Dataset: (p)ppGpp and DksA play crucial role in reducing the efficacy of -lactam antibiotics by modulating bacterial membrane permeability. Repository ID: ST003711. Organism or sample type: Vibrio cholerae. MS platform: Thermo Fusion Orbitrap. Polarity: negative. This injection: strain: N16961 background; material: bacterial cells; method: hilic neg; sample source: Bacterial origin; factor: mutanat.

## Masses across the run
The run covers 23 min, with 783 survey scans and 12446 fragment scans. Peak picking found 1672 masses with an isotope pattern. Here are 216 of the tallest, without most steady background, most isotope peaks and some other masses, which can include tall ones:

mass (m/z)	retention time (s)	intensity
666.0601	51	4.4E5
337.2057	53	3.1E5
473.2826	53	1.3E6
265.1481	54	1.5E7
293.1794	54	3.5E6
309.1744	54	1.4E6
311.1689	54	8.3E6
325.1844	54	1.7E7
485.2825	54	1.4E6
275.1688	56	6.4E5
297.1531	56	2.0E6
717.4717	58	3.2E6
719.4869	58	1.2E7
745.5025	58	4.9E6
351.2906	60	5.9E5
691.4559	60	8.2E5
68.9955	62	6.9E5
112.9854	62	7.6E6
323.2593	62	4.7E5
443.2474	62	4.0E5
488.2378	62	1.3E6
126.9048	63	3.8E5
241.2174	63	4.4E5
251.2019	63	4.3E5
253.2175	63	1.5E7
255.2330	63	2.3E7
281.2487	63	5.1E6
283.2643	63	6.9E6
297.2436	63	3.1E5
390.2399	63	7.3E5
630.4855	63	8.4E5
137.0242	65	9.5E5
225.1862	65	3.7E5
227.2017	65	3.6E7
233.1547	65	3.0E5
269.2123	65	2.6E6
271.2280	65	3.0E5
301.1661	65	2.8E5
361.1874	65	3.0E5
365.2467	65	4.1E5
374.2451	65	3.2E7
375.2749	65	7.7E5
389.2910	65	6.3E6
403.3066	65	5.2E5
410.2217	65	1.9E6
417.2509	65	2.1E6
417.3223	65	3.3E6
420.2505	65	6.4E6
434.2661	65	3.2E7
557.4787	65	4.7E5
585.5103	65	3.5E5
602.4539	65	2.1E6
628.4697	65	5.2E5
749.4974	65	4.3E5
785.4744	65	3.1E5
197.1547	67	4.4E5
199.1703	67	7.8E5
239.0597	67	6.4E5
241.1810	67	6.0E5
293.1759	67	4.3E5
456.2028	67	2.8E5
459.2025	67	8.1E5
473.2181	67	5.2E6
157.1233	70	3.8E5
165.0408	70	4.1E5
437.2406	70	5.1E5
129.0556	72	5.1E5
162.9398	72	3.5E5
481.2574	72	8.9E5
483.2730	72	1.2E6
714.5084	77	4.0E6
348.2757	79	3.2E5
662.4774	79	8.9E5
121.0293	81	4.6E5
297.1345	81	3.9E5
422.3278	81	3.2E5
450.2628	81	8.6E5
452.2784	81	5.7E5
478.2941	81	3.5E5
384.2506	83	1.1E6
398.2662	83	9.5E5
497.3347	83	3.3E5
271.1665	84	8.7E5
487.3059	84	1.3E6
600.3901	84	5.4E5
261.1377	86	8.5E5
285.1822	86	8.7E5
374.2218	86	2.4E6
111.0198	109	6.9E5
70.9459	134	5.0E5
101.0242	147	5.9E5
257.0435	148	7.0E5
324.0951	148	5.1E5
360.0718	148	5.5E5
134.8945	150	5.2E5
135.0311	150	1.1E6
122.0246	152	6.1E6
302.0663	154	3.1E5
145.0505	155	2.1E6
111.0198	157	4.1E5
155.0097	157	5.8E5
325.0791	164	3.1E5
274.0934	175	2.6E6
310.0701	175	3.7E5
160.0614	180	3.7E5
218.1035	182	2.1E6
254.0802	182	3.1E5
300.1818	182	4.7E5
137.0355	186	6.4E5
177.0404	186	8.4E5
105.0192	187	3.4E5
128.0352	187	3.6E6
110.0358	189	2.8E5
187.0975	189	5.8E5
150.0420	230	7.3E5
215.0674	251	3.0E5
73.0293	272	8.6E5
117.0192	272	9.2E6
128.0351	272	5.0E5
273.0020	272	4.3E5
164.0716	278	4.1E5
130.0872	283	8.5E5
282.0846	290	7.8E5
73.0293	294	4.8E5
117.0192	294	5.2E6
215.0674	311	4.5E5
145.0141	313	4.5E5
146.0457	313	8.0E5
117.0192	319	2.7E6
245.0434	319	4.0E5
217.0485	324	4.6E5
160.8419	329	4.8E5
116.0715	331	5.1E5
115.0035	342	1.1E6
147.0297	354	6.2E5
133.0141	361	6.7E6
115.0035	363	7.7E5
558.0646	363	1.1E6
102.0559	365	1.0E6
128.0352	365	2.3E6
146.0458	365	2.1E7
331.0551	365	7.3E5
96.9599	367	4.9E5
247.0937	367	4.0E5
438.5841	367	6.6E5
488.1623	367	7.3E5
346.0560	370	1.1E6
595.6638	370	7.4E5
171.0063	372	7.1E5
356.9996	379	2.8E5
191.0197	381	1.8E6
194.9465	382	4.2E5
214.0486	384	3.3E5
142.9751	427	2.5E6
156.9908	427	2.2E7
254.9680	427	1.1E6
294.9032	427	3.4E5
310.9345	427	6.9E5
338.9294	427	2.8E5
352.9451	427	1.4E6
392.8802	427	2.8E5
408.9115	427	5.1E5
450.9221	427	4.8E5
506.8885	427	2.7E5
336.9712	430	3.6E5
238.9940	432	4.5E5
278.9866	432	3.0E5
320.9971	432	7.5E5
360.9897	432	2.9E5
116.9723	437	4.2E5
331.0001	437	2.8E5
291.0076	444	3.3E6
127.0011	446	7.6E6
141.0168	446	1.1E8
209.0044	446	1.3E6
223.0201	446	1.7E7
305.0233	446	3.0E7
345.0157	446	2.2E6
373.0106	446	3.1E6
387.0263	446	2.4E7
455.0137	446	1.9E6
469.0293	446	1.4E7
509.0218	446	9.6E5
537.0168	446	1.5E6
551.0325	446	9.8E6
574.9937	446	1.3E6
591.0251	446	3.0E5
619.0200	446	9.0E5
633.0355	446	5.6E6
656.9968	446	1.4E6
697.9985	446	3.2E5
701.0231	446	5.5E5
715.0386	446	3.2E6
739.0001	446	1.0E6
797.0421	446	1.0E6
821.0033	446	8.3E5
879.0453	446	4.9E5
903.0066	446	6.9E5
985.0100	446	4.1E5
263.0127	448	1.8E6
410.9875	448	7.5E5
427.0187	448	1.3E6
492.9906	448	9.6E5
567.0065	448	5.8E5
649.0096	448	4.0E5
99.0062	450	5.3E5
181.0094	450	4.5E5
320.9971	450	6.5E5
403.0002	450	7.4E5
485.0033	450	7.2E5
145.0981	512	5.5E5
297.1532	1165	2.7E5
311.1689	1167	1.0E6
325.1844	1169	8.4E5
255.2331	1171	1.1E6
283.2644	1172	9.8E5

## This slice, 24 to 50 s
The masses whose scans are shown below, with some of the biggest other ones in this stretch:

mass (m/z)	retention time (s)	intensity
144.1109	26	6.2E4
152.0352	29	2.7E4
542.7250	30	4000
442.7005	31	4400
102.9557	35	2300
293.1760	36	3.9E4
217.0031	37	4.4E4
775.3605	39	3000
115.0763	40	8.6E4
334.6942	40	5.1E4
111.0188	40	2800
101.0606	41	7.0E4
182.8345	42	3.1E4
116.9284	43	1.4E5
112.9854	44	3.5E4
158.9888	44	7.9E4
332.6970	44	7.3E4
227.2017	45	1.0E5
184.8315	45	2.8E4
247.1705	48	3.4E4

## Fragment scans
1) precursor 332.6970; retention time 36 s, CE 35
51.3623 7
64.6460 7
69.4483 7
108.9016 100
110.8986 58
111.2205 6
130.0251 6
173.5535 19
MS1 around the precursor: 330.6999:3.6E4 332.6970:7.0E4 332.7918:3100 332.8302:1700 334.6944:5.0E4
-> Reads as inorganic or metal-containing ion. This scan alone may not settle the call. Estimated probability 0.78.

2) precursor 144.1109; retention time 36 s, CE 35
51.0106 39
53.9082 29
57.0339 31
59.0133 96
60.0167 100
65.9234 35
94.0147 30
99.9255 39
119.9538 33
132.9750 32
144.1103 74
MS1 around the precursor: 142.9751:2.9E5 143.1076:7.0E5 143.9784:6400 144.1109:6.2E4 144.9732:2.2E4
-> Ion formula probably C8H15O2-. What was isolated is the M+1 isotope of that ion.

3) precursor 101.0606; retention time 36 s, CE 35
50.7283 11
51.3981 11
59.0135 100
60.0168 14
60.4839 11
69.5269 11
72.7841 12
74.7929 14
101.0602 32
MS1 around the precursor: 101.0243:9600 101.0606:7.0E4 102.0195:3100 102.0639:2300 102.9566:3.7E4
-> Ion C5H9O2-, likely [M-H]- of C5H10O2; structure open. Estimated probability 0.78.
Possible structures for C5H10O2 [M-H]- (probability): Propyl acetate, CCCOC(C)=O: 11% | Isopropyl acetate, CC(=O)OC(C)C: 11% | none of these: 78%
Peak formulas, by exact mass: 101.0602 C5H9O2- precursor | 59.0135 C2H3O2- (C3H6 lost)

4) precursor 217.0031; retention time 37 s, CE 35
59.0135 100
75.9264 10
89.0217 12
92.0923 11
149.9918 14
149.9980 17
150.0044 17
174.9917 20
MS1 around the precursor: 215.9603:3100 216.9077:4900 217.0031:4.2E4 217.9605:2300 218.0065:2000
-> Mass differences fit C2H2O to 174.9917. Ranked ion formulas (unconfirmed): C4H11O6P2- 0.12.

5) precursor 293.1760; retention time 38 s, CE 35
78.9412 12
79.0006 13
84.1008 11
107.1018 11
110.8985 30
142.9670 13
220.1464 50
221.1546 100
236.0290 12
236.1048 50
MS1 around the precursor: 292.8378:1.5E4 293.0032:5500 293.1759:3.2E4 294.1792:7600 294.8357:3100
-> The ion is C17H25O4-. This scan alone may not settle the call. Estimated probability 0.98.
Peak formulas, by exact mass: 236.1048 C13H16O4-• | 221.1546 C14H21O2- (C3H4O2 lost) | 220.1464 C14H20O2-•

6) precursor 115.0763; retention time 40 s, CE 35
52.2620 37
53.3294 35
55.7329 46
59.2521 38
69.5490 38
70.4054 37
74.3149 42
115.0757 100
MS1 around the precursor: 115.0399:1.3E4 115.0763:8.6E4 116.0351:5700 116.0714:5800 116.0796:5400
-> Ion formula probably C6H11O2-. This scan alone may not settle the call. Some main peaks are unassigned, so the spectrum may be mixed.

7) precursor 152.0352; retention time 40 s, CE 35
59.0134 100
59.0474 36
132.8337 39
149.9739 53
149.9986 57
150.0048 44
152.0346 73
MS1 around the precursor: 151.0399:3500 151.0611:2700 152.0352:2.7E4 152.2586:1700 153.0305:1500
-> Ion formula probably C7H6NO3-. This scan alone may not settle the call. Some main peaks are unassigned, so the spectrum may be mixed.

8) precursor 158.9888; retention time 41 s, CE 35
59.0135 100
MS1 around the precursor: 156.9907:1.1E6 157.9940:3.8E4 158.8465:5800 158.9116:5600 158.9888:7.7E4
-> Ranked ion formulas (unconfirmed): C3H8ClO3S- 0.10.

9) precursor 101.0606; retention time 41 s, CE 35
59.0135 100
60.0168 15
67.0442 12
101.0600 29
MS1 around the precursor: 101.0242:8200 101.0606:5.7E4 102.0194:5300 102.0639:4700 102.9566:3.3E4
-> Ion formula probably C5H9O2-. Estimated probability 0.68.
Peak formulas, by exact mass: 101.0600 C5H9O2- precursor | 59.0135 C2H3O2- (C3H6 lost)

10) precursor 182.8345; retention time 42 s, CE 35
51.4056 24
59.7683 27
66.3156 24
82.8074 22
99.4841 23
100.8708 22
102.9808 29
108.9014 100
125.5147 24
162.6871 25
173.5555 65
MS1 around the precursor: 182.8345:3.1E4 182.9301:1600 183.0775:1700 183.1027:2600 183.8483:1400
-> Reads as inorganic or metal-containing ion. This scan alone may not settle the call. Estimated probability 0.78.

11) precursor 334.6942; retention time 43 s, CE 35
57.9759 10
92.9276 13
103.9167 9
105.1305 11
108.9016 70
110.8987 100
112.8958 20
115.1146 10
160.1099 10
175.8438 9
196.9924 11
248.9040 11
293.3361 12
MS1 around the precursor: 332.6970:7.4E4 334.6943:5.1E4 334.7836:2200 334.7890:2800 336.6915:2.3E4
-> Reads as inorganic or metal-containing ion. Estimated probability 0.80.

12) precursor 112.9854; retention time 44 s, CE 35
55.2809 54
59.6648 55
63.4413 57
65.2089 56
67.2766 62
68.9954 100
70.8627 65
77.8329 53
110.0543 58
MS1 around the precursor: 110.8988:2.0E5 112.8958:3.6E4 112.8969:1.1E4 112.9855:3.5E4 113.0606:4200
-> The ion is C2F3O2-. This scan alone may not settle the call. Some main peaks are unassigned, so the spectrum may be mixed. The spectrum may be mixed.

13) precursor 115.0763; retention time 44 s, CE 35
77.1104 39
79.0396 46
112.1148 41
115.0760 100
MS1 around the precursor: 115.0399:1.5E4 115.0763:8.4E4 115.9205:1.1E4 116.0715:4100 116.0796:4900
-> Ion formula probably C6H11O2-. This scan alone may not settle the call. Some main peaks are unassigned, so the spectrum may be mixed.

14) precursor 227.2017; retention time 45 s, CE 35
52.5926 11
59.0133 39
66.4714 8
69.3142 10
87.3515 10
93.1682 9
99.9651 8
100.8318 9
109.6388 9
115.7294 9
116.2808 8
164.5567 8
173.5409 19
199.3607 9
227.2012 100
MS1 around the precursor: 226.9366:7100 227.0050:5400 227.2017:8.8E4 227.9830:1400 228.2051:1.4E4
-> The ion is C14H27O2-. This scan alone may not settle the call.

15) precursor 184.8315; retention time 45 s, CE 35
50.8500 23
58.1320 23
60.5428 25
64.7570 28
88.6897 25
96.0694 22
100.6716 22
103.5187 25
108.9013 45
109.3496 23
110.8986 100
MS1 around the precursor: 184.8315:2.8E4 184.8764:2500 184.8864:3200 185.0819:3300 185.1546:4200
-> Reads as inorganic or metal-containing ion. This scan alone may not settle the call. Estimated probability 0.78.

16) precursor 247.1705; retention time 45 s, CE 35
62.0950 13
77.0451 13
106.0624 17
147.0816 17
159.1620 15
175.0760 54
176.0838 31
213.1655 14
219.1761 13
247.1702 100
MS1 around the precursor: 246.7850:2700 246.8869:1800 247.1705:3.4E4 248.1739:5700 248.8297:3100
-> Ion formula probably C16H23O2-. Estimated probability 0.82.
Possible structures for C16H24O2 [M-H]- (probability): Cc1cc(C(C)(C)CC(C)(C)C)cc(C=O)c1O: 11% | 2,5-bis(2-methylbutan-2-yl)cyclohexa-2,5-diene-1,4-dione, CCC(C)(C)C1=CC(=O)C(C(C)(C)CC)=CC1=O: 10% | Cc1cc(C=O)c(O)c(C(C)(C)CC(C)(C)C)c1: 3% | none of these: 76%
Peak formulas, by exact mass: 247.1702 C16H23O2- precursor | 176.0838 C11H12O2-• | 175.0760 C11H11O2- (C5H12 lost) | 147.0816 C10H11O-

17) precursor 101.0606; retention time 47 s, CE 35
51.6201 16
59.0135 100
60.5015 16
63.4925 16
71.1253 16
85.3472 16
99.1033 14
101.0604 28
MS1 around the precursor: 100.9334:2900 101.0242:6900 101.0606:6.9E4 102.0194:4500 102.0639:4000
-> Ion C5H9O2-, likely [M-H]- of C5H10O2; structure open. This scan alone may not settle the call. Estimated probability 0.86.
Possible structures for C5H10O2 [M-H]- (probability): Propyl acetate, CCCOC(C)=O: 14% | Isopropyl acetate, CC(=O)OC(C)C: 5% | Methyl butyrate, CCCC(=O)OC: 3% | none of these: 78%
Peak formulas, by exact mass: 101.0604 C5H9O2- precursor | 59.0135 C2H3O2- (C3H6 lost)

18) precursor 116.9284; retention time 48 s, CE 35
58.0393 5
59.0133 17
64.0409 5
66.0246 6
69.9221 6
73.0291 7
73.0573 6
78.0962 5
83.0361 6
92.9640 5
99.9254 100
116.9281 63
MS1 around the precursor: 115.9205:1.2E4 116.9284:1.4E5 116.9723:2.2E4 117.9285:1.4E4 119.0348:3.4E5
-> No annotation.

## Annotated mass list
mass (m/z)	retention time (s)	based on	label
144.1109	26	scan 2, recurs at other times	perhaps an isotope peak of C8H15O2- (perhaps background, or a peak's tail)
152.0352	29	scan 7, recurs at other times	tentatively C7H6NO3- (the spectrum may be mixed) (perhaps background, or a peak's tail)
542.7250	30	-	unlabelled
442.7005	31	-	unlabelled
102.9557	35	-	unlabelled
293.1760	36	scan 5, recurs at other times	probably C17H25O4- (perhaps background, or a peak's tail)
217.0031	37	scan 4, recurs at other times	unlabelled (perhaps background, or a peak's tail)
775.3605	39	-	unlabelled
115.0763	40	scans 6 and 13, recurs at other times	tentatively C6H11O2- (the spectrum may be mixed) (perhaps background, or a peak's tail)
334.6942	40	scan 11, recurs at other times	probably an inorganic or metal-containing ion (perhaps background, or a peak's tail)
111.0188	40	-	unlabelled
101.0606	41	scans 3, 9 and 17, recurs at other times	probably C5H10O2 [M-H]- (perhaps background, or a peak's tail)
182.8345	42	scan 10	probably an inorganic or metal-containing ion
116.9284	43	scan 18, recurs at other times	unlabelled (perhaps background, or a peak's tail)
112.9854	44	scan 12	probably C2F3O2- (the spectrum may be mixed)
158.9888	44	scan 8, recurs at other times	unlabelled (perhaps background, or a peak's tail)
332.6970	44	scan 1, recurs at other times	probably an inorganic or metal-containing ion (perhaps background, or a peak's tail)
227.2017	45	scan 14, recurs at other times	probably C14H27O2- (perhaps background, or a peak's tail)
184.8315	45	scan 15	probably an inorganic or metal-containing ion
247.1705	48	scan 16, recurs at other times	tentatively C16H23O2- (perhaps background, or a peak's tail)